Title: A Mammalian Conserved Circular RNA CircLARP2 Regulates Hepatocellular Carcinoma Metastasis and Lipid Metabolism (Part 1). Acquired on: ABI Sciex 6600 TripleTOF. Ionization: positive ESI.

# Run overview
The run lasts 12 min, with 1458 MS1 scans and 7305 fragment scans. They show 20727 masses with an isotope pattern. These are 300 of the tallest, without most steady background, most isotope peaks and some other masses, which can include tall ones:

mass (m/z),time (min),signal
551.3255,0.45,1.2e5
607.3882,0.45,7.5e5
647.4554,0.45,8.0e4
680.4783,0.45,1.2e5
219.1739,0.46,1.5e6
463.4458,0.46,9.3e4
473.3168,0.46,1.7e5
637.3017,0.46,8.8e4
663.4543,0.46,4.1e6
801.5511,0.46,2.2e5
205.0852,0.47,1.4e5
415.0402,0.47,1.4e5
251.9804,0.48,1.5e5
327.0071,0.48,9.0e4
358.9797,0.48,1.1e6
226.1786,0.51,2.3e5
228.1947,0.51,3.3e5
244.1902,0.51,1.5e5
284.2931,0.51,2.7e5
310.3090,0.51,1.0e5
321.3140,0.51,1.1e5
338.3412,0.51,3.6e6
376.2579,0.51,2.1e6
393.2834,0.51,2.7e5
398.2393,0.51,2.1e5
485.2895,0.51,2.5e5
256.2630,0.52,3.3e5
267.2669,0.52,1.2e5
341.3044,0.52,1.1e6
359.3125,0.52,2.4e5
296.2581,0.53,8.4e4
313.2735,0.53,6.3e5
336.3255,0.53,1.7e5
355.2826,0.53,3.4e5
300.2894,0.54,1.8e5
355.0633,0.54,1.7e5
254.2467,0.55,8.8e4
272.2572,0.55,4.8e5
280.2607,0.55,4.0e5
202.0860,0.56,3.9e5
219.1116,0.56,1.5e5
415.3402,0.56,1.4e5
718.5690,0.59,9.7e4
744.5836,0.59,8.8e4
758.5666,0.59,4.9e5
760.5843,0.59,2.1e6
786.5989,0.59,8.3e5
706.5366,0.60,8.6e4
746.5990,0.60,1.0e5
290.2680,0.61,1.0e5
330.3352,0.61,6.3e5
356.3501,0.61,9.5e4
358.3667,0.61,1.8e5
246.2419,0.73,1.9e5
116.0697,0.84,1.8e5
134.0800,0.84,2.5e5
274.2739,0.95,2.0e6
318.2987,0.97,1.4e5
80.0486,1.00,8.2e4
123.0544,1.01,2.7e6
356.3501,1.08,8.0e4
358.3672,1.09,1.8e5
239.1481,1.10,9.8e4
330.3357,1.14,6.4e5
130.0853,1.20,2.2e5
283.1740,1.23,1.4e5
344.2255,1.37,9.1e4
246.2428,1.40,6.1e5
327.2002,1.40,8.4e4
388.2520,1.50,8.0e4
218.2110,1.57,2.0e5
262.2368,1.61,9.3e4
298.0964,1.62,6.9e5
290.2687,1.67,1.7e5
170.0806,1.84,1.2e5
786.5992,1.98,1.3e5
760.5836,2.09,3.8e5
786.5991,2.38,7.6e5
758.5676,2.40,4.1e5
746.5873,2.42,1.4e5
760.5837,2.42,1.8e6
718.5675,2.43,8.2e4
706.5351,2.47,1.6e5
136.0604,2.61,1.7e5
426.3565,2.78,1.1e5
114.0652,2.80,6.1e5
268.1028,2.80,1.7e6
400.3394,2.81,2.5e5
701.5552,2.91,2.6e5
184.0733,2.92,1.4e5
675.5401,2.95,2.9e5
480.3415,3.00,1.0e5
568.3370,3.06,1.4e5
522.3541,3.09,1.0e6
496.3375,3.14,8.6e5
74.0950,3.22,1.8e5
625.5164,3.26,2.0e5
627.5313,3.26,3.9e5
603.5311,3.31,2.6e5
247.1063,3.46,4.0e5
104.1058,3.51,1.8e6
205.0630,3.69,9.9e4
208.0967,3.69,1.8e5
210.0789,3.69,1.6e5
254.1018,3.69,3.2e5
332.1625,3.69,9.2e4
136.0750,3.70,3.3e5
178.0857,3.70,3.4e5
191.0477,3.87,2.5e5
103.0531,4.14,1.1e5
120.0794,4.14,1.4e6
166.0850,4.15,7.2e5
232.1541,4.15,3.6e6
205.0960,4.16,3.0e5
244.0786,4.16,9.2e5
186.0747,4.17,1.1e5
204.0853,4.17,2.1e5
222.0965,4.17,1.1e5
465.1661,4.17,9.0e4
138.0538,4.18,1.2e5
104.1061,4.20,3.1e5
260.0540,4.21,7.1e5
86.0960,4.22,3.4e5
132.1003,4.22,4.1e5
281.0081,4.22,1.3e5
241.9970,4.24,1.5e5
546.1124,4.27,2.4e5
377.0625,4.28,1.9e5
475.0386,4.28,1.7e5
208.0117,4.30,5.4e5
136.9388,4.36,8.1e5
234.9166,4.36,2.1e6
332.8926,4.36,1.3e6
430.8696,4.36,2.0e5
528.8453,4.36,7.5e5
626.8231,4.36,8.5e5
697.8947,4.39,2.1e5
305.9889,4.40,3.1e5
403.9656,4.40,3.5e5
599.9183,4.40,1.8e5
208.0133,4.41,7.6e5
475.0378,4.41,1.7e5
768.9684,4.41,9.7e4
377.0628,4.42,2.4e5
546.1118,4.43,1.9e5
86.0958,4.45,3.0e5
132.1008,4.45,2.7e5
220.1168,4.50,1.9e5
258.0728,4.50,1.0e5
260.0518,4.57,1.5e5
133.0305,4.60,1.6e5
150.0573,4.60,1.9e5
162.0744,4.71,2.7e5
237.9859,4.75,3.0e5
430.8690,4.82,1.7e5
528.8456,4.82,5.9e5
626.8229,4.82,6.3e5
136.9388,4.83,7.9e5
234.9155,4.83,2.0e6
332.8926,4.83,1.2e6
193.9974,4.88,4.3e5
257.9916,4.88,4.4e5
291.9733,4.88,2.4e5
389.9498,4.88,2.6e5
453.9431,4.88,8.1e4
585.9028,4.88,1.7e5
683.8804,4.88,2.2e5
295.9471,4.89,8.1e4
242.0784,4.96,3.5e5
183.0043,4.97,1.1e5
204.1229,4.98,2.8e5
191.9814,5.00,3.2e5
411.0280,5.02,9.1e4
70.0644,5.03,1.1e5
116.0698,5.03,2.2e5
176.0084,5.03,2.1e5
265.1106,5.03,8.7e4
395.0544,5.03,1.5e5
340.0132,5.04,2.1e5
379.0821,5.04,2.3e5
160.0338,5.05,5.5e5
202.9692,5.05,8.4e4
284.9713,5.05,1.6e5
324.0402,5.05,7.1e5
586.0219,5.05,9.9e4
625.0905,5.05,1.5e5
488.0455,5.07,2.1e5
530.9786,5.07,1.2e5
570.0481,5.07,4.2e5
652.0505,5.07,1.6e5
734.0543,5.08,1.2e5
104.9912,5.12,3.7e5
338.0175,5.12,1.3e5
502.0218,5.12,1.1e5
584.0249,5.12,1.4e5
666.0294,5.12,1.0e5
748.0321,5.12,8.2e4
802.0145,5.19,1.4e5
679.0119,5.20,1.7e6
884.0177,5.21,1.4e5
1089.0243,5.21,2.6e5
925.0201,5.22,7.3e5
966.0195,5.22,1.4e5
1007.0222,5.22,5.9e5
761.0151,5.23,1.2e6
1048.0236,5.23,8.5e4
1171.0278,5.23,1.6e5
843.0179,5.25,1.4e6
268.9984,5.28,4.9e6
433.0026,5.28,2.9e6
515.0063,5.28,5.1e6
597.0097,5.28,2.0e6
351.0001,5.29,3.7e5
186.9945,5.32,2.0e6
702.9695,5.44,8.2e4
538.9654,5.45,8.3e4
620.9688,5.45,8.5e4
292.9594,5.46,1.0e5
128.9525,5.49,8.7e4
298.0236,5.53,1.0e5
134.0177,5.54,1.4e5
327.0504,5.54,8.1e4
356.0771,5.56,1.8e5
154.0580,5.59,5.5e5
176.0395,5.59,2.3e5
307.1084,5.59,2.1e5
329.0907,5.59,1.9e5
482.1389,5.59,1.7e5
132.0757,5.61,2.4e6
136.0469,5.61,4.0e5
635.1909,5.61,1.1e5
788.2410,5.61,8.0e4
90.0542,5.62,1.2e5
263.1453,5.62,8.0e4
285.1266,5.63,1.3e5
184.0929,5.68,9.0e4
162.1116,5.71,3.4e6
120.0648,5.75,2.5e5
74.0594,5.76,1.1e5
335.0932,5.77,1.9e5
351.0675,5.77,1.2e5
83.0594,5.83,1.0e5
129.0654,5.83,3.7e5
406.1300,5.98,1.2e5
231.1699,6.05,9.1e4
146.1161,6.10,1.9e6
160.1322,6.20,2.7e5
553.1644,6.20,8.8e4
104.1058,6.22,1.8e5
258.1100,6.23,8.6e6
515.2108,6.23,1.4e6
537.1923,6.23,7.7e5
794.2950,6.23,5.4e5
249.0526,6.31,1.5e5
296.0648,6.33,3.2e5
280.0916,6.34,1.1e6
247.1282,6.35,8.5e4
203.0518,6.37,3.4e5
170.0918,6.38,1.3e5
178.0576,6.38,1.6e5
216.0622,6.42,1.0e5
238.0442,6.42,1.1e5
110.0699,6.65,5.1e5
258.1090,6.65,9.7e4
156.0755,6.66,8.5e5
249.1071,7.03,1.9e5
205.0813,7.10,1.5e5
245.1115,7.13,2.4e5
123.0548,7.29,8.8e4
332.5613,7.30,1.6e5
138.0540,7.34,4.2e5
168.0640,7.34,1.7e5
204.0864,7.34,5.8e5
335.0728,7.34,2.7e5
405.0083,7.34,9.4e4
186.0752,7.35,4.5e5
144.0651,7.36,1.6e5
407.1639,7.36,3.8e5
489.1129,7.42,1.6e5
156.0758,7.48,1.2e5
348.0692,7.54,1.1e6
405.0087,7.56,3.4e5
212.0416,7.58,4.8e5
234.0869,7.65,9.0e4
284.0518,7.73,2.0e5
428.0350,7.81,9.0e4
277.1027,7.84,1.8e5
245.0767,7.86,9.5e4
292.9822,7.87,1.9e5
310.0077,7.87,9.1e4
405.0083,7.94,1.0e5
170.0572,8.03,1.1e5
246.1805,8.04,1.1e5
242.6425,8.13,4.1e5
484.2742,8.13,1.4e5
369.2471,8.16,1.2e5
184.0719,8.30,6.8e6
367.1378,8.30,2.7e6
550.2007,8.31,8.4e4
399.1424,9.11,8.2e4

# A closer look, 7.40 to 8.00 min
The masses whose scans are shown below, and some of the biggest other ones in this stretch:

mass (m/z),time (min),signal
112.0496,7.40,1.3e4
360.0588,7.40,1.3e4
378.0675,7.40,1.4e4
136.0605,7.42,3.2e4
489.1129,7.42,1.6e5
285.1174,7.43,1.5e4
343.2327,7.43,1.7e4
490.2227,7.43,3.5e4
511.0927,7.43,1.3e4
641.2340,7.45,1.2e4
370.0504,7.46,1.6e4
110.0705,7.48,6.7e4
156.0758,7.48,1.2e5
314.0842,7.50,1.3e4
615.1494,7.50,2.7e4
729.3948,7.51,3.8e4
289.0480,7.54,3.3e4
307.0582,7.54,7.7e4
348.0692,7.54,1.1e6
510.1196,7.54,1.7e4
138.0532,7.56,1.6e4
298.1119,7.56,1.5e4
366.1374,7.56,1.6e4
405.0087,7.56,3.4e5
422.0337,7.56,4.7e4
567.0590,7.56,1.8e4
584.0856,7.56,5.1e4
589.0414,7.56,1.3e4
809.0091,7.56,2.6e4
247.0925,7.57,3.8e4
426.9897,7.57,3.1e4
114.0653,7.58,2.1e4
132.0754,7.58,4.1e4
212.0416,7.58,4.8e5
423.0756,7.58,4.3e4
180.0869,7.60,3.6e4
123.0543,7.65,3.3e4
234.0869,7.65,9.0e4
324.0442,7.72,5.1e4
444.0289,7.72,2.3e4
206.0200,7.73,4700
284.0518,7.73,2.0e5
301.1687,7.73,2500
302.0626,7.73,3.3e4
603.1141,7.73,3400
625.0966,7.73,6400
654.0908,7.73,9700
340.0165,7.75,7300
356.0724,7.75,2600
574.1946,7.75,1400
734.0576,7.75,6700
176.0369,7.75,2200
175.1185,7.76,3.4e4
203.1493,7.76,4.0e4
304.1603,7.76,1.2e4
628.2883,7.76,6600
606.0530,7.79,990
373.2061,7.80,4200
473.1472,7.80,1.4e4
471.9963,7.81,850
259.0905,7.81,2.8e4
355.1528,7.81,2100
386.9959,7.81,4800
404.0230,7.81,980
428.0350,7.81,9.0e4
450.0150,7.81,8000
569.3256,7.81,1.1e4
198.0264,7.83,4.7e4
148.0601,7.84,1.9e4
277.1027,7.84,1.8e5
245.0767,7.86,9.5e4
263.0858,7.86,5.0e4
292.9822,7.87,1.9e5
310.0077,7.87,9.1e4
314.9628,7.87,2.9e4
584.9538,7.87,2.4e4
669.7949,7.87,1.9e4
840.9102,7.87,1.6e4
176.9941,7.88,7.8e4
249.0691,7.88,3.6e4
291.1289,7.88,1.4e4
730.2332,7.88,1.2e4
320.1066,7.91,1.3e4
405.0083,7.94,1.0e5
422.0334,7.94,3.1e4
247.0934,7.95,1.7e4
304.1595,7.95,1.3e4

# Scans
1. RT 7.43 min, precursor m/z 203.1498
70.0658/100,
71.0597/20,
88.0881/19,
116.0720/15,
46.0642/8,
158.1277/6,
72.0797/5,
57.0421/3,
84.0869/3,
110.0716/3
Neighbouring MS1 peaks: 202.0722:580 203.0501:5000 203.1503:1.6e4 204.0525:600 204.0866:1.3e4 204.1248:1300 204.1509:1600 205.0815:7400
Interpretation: Ion C8H19N4O2+, likely [M+H]+ of C8H18N4O2; structure open. Likely class: Carboxylic acids and derivatives.
Peaks:
- m/z 158.1277 C7H16N3O+
- m/z 72.0797 C4H10N+
- m/z 71.0597 C3H7N2+
- m/z 70.0658 C4H8N+
- m/z 46.0642 C2H8N+

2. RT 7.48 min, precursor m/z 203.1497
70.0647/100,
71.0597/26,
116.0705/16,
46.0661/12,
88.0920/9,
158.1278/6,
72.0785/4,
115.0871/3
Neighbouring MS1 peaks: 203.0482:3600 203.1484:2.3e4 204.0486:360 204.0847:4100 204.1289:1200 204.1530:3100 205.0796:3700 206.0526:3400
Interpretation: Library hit: Symmetric dimethylarginine; C8H18N4O2; [M+H]+; CN=C(NC)NCCCC(N)C(=O)O.
Peaks:
- m/z 158.1278 C7H16N3O+
- m/z 116.0705 C5H10NO2+
- m/z 71.0597 C3H7N2+
- m/z 70.0647 C4H8N+

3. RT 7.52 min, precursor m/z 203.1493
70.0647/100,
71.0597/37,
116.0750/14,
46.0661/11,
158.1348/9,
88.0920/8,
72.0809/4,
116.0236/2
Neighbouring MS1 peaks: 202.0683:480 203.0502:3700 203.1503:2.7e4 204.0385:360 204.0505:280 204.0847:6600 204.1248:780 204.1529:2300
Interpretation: Ion C8H19N4O2+, likely [M+H]+ of C8H18N4O2; structure open.
Candidates for C8H18N4O2 [M+H]+, with the chance of each:
- CN(C)NC=NC(CCCN)C(=O)O 0.07
- N,N-dimethylarginine, [H]N=C(NCCCC(N)C(=O)O)N(C)C 0.05
- something else 0.88
Peaks:
- m/z 71.0597 C3H7N2+
- m/z 70.0647 C4H8N+
- m/z 46.0661 C2H8N+

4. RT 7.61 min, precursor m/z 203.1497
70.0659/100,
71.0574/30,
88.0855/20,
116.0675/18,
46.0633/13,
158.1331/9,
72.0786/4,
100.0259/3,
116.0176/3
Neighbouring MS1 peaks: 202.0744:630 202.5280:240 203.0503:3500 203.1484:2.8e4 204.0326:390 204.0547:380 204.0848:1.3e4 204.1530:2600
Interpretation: Ion C8H19N4O2+, likely [M+H]+ of C8H18N4O2; structure open. This scan alone may not settle the call.
Candidates for C8H18N4O2 [M+H]+, with the chance of each:
- CN(C)NC=NC(CCCN)C(=O)O 0.07
- N,N-dimethylarginine, [H]N=C(NCCCC(N)C(=O)O)N(C)C 0.05
- something else 0.88
Peaks:
- m/z 88.0855 C3H10N3+
- m/z 70.0659 C4H8N+

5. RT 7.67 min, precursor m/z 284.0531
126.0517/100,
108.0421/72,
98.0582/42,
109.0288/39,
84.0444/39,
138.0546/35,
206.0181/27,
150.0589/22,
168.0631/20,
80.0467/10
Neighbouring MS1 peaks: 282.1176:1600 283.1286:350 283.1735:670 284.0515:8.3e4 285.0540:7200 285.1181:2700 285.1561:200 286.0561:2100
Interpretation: Best ion formula, uncertain: C8H15NO8P+.
Peaks:
- m/z 138.0546 C7H8NO2+
- m/z 109.0288 C6H5O2+
- m/z 84.0444 C4H6NO+

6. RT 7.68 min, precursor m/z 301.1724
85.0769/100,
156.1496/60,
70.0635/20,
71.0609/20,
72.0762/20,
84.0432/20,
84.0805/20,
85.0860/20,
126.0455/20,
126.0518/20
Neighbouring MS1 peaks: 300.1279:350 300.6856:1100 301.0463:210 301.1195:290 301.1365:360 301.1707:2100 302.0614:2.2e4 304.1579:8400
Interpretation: Small ions: 85.0769 C4H9N2+, 84.0805 C5H10N+, 71.0609 C3H7N2+. The spectrum may be mixed.

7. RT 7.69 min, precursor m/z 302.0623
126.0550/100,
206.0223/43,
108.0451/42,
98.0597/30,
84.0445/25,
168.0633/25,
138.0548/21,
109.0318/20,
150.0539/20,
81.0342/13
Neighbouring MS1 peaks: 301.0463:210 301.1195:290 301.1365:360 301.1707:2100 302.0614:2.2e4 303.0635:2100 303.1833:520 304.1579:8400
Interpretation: [M+H]+ of C8H16NO9P, probably N-Acetyl-D-Glucosamine 6-Phosphate, CC(=O)NC1C(O)OC(COP(=O)(O)O)C(O)C1O.
Candidates for C8H16NO9P [M+H]+, with the chance of each:
- N-Acetyl-D-Glucosamine 6-Phosphate, CC(=O)NC1C(O)OC(COP(=O)(O)O)C(O)C1O 0.72
- CC(=O)NC(C=O)C(O)C(O)C(O)COP(=O)(O)O 0.03
- something else 0.25
Peaks:
- m/z 206.0223 C6H9NO5P+
- m/z 150.0539 C8H8NO2+
- m/z 138.0548 C7H8NO2+
- m/z 126.0550 C6H8NO2+
- m/z 108.0451 C6H6NO+
- m/z 98.0597 C5H8NO+
- m/z 84.0445 C4H6NO+
- m/z 81.0342 C5H5O+

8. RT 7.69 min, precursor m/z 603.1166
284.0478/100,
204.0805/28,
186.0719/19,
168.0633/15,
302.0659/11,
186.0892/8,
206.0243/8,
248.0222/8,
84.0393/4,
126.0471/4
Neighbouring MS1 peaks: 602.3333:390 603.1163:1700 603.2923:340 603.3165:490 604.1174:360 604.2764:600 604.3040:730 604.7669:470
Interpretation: Best ion formula, uncertain: C16H33N2O18P2+. Another ion of the same compound would help confirm this. The spectrum may be mixed.
Peaks:
- m/z 302.0659 C15H12NO6+
- m/z 284.0478 C15H11NO3P+
- m/z 204.0805 C15H10N+
- m/z 186.0892 C5H17NO4P+

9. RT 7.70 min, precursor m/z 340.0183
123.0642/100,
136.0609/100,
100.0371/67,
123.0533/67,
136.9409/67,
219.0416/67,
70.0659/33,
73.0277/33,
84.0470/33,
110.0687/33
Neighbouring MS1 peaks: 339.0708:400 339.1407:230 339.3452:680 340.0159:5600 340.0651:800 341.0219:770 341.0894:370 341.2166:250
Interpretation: Appears at about the same time as scan 7, and the two masses fit one molecule, C8H16NO9P, as [M+H]+ there and [M+K]+ here. Tentatively N-Acetyl-D-Glucosamine 6-Phosphate, CC(=O)NC1C(O)OC(COP(=O)(O)O)C(O)C1O (C8H16NO9P, [M+K]+). Another ion of the same compound would help confirm this.
Peaks:
- m/z 136.0609 C4H10NO4+
- m/z 123.0642 C4H11O4+
- m/z 73.0277 C3H5O2+
- m/z 70.0659 C4H8N+

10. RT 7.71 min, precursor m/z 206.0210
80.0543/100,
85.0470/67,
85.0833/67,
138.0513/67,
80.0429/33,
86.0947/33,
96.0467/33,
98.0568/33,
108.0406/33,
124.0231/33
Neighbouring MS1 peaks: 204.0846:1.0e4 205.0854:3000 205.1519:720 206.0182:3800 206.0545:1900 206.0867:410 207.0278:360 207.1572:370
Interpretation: Best ion formula, uncertain: C6H9NO5P+. Possibly formed in the source. Much of the strong signal is not assigned to this ion.

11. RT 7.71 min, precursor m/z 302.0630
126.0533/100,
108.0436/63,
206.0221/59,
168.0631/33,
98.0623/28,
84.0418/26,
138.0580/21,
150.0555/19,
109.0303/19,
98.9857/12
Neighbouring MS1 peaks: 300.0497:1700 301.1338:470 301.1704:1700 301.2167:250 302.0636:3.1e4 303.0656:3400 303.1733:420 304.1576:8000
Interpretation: [M+H]+ of C8H16NO9P, probably N-Acetyl-D-Glucosamine 6-Phosphate, CC(=O)NC1C(O)OC(COP(=O)(O)O)C(O)C1O.
Candidates for C8H16NO9P [M+H]+, with the chance of each:
- N-Acetyl-D-Glucosamine 6-Phosphate, CC(=O)NC1C(O)OC(COP(=O)(O)O)C(O)C1O 0.71
- CC(=O)NC(C=O)C(O)C(O)C(O)COP(=O)(O)O 0.03
- something else 0.26
Peaks:
- m/z 206.0221 C6H9NO5P+
- m/z 150.0555 C8H8NO2+
- m/z 126.0533 C6H8NO2+
- m/z 108.0436 C6H6NO+

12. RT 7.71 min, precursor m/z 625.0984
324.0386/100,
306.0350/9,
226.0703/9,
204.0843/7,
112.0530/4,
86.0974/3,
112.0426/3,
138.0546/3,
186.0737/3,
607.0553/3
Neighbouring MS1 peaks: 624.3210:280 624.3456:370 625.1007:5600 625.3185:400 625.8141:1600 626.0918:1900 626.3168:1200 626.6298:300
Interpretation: Elutes with scan 7, and the two masses fit one molecule, C8H16NO9P, as [M+H]+ there and [2M+Na]+ here. Tentatively N-Acetyl-D-Glucosamine 6-Phosphate, CC(=O)NC1C(O)OC(COP(=O)(O)O)C(O)C1O (C8H16NO9P, [2M+Na]+). Another ion of the same compound would help confirm this.
Peaks:
- m/z 226.0703 C10H12NO5+
- m/z 204.0843 C6H15NNaO5+

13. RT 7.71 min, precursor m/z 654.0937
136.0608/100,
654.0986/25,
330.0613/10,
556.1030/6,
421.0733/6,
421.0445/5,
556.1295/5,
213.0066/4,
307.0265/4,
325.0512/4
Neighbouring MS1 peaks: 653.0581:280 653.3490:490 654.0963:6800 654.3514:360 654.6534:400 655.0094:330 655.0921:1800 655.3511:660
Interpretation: Ion C19H26N7O15P2+, likely [M+H]+ of C19H25N7O15P2; structure open.
Candidates for C19H25N7O15P2 [M+H]+, with the chance of each:
- Nc1ncnc2c1ncn2C1OC(COP(=O)(O)O)C(OP(=O)(O)OCC2OC(n3ccc(=O)[nH]c3=O)C(O)C2O)C1O 0.08
- Nc1ncnc2c1ncn2C1OC(CO)C(OP(=O)(O)OCC2OC(n3ccc(=O)[nH]c3=O)C(O)C2OP(=O)(O)O)C1O 0.08
- something else 0.84

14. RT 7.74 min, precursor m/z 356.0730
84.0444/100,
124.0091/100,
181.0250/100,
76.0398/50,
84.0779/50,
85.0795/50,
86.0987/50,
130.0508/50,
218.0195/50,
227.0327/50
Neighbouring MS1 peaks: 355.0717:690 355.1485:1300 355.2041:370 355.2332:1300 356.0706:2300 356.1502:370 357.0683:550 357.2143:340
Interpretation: [M+H]+ of C10H17N3O9S; a weak lead is Glutathionesulfonic acid, NC(CCC(=O)NC(CS(=O)(=O)O)C(=O)NCC(=O)O)C(=O)O or something close to it. Likely class: Carboxylic acids and derivatives. This scan alone may not settle the call.
Peaks:
- m/z 227.0327 C5H11N2O6S+
- m/z 181.0250 C7H5N2O4+
- m/z 130.0508 C5H8NO3+
- m/z 84.0444 C4H6NO+
- m/z 76.0398 C2H6NO2+

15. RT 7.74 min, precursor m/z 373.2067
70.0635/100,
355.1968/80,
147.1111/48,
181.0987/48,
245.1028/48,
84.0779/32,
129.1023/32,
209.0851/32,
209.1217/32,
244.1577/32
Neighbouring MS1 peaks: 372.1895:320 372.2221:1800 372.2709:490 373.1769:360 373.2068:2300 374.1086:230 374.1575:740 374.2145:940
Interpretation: Best ion formula, uncertain: C16H29N4O6+.

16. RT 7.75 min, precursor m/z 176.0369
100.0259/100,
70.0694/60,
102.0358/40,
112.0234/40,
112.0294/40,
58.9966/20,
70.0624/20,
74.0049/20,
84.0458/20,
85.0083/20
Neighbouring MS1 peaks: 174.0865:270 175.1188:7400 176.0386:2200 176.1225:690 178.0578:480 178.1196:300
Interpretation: Best ion formula, uncertain: C6H10NO3S+. The call may need more than this one scan. Much of the strong signal is not assigned to this ion.

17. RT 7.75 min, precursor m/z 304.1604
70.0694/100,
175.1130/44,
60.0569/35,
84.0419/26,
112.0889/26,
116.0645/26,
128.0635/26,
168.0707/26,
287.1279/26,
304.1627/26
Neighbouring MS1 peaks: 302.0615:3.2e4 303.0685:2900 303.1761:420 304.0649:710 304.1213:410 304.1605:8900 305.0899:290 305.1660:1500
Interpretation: No confident match or formula.

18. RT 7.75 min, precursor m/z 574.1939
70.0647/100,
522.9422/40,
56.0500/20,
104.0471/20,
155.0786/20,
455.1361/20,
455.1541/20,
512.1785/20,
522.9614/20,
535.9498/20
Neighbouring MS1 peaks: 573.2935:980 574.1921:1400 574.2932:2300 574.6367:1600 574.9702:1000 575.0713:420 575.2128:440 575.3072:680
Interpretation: Small ions: 70.0647 C4H8N+, 56.0500 C3H6N+. The spectrum may be mixed.

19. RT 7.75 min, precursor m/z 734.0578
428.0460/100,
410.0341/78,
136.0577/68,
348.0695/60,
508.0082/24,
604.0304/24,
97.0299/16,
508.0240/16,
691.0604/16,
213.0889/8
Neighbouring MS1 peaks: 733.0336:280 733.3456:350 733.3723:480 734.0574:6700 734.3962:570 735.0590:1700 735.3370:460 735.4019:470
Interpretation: Ion C19H27N7O18P3+, likely [M+H]+ of C19H26N7O18P3; structure open. This scan alone may not settle the call.
Candidates for C19H26N7O18P3 [M+H]+, with the chance of each:
- Nc1ncnc2c1ncn2C1OC(COP(=O)(O)OP(=O)(O)OP(=O)(O)OCC2OC(n3ccc(=O)[nH]c3=O)C(O)C2O)C(O)C1O 0.12
- Nc1ncnc2c1ncn2C1OC(CO)C(OP(=O)(O)OP(=O)(O)OP(=O)(O)OCC2OC(n3ccc(=O)[nH]c3=O)C(O)C2O)C1O 0.05
- something else 0.83
Peaks:
- m/z 691.0604 C18H26N6O17P3+

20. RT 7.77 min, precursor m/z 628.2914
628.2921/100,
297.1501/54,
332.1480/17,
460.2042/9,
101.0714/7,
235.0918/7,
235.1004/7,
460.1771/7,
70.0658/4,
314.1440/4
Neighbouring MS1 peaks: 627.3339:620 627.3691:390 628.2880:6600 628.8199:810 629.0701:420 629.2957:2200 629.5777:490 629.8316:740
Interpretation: Small ions: 101.0714 C4H9N2O+, 70.0658 C4H8N+. Formula candidates: C25H46N3O15+ 0.32.

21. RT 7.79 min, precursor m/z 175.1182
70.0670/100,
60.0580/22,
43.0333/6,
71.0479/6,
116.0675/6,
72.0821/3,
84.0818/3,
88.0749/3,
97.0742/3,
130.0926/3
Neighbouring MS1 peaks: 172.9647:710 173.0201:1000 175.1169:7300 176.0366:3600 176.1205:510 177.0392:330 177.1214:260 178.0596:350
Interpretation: Level 2: Arginine | C6H14N4O2 | [M+H]+ | N=C(N)NCCCC(N)C(=O)O

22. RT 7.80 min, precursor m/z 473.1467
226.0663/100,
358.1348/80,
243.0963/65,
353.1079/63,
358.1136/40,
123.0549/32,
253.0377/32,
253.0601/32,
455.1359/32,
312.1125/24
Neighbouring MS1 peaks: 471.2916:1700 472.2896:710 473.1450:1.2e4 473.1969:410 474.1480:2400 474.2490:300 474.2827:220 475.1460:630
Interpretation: Mass differences fit H2O to 455.1359.

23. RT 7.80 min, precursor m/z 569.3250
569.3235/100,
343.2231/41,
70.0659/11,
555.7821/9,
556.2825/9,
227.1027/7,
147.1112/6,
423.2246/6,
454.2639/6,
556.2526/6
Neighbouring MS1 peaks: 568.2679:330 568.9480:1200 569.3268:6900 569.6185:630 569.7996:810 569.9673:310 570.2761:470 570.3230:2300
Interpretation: Small ions: 147.1112 C6H15N2O2+, 70.0659 C4H8N+.

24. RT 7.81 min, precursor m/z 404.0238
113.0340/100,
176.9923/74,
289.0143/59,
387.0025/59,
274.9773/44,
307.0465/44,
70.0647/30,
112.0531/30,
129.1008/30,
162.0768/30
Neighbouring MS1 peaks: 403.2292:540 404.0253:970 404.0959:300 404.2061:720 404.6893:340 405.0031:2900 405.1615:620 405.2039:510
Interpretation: Best ion formula, uncertain: C9H16N3O11P2+. The spectrum may be mixed.

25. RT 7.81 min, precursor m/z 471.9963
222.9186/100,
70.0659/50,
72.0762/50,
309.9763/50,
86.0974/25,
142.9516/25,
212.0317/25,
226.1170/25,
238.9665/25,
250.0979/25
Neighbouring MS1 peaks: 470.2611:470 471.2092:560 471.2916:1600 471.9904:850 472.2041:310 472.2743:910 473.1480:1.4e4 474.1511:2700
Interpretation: Small ions: 86.0974 C5H12N+, 70.0659 C4H8N+.

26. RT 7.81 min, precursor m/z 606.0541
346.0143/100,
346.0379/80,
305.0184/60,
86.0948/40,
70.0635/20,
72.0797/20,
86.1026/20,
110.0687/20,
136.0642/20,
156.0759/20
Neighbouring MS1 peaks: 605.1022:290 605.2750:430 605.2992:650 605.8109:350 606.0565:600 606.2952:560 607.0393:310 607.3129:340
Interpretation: Small ions: 86.0948 C5H12N+, 72.0797 C4H10N+. The spectrum may be mixed.

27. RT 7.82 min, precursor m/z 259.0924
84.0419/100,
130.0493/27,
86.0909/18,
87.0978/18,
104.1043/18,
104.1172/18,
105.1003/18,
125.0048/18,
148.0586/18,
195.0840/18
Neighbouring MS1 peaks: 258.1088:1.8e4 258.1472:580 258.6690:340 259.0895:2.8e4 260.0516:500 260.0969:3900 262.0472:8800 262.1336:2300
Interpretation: The ion is C10H15N2O6+. Another ion of the same compound would help confirm this. Much of the strong signal is not assigned to this ion.

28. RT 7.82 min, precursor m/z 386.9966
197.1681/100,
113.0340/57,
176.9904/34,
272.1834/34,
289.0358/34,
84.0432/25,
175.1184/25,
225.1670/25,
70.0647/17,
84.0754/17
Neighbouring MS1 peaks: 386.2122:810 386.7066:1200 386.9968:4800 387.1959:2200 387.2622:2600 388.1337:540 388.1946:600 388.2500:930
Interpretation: Small ions: 70.0647 C4H8N+. The spectrum may be mixed.

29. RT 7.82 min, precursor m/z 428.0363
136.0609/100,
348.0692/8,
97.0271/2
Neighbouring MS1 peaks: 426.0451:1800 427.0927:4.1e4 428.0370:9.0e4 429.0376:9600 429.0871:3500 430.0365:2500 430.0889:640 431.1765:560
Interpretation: C10H15N5O10P2, seen as [M+H]+. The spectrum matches Adenosine 5'-diphosphate, n1(C2OC(COP(=O)(O)OP(=O)(O)O)C(O)C2O)cnc2c(N)ncnc21 (MSI level 2). Ambiguous: Adenosine 3',5'-diphosphate (Nc1ncnc2c1ncn2C1OC(COP(=O)(O)O)C(OP(=O)(O)O)C1O) fits too.
Peaks:
- m/z 348.0692 C10H15N5O7P+

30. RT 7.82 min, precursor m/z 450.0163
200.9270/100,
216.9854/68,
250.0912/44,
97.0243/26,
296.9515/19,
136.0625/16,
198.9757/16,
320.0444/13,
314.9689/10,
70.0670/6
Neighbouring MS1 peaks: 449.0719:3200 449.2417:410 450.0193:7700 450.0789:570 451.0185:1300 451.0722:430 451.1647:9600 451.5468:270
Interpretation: Appears at about the same time as scan 29, and the two masses fit one molecule, C10H15N5O10P2, as [M+H]+ there and [M+Na]+ here. Neutral formula C10H15N5O10P2 ([M+Na]+); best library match Adenosine 5'-diphosphate, SMILES Nc1ncnc2c1ncn2C1OC(COP(=O)(O)OP(=O)(O)O)C(O)C1O.
Peaks:
- m/z 250.0912 C8H13N5NaO3+

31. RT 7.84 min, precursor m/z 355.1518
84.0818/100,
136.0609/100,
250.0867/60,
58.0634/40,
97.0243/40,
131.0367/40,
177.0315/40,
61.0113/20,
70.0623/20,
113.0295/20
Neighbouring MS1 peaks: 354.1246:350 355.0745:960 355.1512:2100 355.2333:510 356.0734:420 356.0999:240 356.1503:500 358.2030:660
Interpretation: Best ion formula, uncertain: C14H23N6O3S+. The spectrum may be mixed.
Candidates for C14H23N6O3S [M]+, with the chance of each:
- S-Adenosylmethioninamine, C[S+](CCCN)CC1OC(n2cnc3c(N)ncnc32)C(O)C1O 0.32
- something else 0.68
Peaks:
- m/z 177.0315 C5H9N2O3S+
- m/z 136.0609 C5H6N5+
- m/z 84.0818 C5H10N+
- m/z 61.0113 C2H5S+

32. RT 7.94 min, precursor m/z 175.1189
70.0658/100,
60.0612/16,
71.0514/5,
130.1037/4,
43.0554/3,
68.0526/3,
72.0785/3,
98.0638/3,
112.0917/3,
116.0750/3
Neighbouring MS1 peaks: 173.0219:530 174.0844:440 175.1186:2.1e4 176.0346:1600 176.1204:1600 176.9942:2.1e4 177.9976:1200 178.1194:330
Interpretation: Level 2: Arginine | C6H14N4O2 | [M+H]+ | N=C(N)NCCCC(N)C(=O)O.
Peaks:
- m/z 70.0658 C4H8N+

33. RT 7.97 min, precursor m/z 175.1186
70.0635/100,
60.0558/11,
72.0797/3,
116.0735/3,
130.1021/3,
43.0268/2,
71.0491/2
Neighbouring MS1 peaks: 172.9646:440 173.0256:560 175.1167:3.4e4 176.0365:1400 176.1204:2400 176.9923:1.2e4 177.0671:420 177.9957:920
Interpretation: C6H14N4O2, seen as [M+H]+. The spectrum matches Arginine, C(=O)(O)C(N)CCCNC(=N)N (MSI level 2).
Peaks:
- m/z 72.0797 C4H10N+
- m/z 71.0491 C4H7O+

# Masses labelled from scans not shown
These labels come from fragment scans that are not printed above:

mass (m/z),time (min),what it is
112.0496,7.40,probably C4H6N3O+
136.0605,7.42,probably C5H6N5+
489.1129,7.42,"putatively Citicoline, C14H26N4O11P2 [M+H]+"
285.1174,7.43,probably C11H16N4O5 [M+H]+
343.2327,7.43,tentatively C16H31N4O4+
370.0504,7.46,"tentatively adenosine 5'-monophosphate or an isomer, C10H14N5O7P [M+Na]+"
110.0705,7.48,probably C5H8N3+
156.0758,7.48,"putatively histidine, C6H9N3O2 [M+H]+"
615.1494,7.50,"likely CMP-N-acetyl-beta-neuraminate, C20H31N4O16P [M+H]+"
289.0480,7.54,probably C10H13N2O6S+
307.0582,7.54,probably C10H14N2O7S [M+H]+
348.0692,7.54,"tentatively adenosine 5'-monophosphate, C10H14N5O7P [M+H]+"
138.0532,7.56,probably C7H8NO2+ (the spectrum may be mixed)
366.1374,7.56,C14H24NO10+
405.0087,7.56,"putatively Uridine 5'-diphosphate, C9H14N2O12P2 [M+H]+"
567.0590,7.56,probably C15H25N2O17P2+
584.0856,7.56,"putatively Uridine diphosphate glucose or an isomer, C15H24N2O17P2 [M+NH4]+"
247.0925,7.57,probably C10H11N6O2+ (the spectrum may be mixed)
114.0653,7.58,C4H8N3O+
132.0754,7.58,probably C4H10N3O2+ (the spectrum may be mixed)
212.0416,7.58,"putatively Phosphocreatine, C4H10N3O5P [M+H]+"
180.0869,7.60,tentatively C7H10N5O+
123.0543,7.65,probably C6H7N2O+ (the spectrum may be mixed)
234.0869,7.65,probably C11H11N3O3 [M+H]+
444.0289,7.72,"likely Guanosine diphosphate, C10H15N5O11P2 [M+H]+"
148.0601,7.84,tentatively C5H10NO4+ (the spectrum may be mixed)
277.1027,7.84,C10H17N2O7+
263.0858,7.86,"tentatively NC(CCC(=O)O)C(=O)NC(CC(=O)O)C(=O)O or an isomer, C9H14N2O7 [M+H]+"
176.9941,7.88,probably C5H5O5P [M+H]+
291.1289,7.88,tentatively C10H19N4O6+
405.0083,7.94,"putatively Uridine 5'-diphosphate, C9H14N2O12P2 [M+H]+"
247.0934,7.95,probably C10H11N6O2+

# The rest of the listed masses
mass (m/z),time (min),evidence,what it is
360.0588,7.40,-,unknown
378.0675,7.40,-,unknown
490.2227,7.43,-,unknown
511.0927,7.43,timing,probably [M+Na]+ of the molecule that gives 489.1129 (putatively Citicoline)
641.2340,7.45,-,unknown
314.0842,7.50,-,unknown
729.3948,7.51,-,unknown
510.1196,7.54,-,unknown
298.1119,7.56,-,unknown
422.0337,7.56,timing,probably [M+NH4]+ of the molecule that gives 405.0087 (putatively Uridine 5'-diphosphate)
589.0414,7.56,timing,probably [M+Na]+ of the molecule that gives 584.0856 (putatively Uridine diphosphate glucose or an isomer)
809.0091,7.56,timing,probably [2M+H]+ of the molecule that gives 405.0087 (putatively Uridine 5'-diphosphate)
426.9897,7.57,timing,probably [M+Na]+ of the molecule that gives 405.0087 (putatively Uridine 5'-diphosphate)
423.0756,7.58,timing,probably [2M+H]+ of the molecule that gives 212.0416 (putatively Phosphocreatine)
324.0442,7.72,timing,probably [M+Na]+ of the molecule that gives 302.0626 (likely N-Acetyl-D-Glucosamine 6-Phosphate)
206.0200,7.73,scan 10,tentatively C6H9NO5P+ (the spectrum may be mixed)
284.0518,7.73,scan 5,tentatively C8H15NO8P+
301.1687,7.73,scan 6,unknown
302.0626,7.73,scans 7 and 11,"likely N-Acetyl-D-Glucosamine 6-Phosphate, C8H16NO9P [M+H]+"
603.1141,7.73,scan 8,tentatively C16H33N2O18P2+ (the spectrum may be mixed)
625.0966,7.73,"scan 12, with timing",probably [2M+Na]+ of the molecule that gives 302.0626 (likely N-Acetyl-D-Glucosamine 6-Phosphate)
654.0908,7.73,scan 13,probably C19H25N7O15P2 [M+H]+
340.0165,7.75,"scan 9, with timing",probably [M+K]+ of the molecule that gives 302.0626 (likely N-Acetyl-D-Glucosamine 6-Phosphate)
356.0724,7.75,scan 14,"tentatively Glutathionesulfonic acid or an isomer, C10H17N3O9S [M+H]+"
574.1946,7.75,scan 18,unknown
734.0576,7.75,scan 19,probably C19H26N7O18P3 [M+H]+
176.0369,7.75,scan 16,tentatively C6H10NO3S+ (the spectrum may be mixed)
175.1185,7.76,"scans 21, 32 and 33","putatively Arginine, C6H14N4O2 [M+H]+"
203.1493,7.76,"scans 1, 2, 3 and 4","putatively Symmetric dimethylarginine, C8H18N4O2 [M+H]+"
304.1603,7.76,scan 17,unknown
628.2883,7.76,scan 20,unknown
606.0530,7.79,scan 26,unknown
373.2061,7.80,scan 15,tentatively C16H29N4O6+
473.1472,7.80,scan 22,unknown
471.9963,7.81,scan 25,unknown
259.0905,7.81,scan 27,probably C10H15N2O6+ (the spectrum may be mixed)
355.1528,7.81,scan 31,tentatively C14H23N6O3S+ (the spectrum may be mixed)
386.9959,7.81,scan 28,unknown
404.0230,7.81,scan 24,tentatively C9H16N3O11P2+ (the spectrum may be mixed)
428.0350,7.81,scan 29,"putatively Adenosine 5'-diphosphate or an isomer, C10H15N5O10P2 [M+H]+"
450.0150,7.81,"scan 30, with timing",probably [M+Na]+ of the molecule that gives 428.0350 (putatively Adenosine 5'-diphosphate or an isomer)
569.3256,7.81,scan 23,unknown
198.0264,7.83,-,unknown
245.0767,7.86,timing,probably [M+H-H2O]+ of the molecule that gives 263.0858 (tentatively NC(CCC(=O)O)C(=O)NC(CC(=O)O)C(=O)O or an isomer)
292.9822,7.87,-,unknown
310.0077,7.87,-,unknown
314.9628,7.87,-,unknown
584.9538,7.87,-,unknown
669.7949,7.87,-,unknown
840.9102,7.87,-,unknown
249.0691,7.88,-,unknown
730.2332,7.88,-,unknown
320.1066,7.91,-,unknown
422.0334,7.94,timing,probably [M+NH4]+ of the molecule that gives 405.0083 (putatively Uridine 5'-diphosphate)
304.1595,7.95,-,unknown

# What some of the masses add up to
- At 7.42 min, 2 masses probably come from one molecule, putatively Citicoline (C14H26N4O11P2): 489.1129 [M+H]+ and 511.0927 [M+Na]+.
- At 7.56 min, 4 masses probably come from one molecule, putatively Uridine 5'-diphosphate (C9H14N2O12P2): 405.0087 [M+H]+, 426.9897 [M+Na]+, 422.0337 [M+NH4]+ and 809.0091 [2M+H]+.
- At 7.56 min, 2 masses probably come from one molecule, putatively Uridine diphosphate glucose or an isomer (C15H24N2O17P2): 584.0856 [M+NH4]+ and 589.0414 [M+Na]+.
- At 7.58 min, 2 masses probably come from one molecule, putatively Phosphocreatine (C4H10N3O5P): 212.0416 [M+H]+ and 423.0756 [2M+H]+.
- At 7.73 min, 4 masses probably come from one molecule, likely N-Acetyl-D-Glucosamine 6-Phosphate (C8H16NO9P): 302.0626 [M+H]+, 324.0442 [M+Na]+, 340.0165 [M+K]+ and 625.0966 [2M+Na]+.
- At 7.81 min, 2 masses probably come from one molecule, putatively Adenosine 5'-diphosphate or an isomer (C10H15N5O10P2): 428.0350 [M+H]+ and 450.0150 [M+Na]+.
- At 7.86 min, 2 masses probably come from one molecule, tentatively NC(CCC(=O)O)C(=O)NC(CC(=O)O)C(=O)O or an isomer (C9H14N2O7): 263.0858 [M+H]+ and 245.0767 [M+H-H2O]+.
- At 7.94 min, 2 masses probably come from one molecule, putatively Uridine 5'-diphosphate (C9H14N2O12P2): 405.0083 [M+H]+ and 422.0334 [M+NH4]+.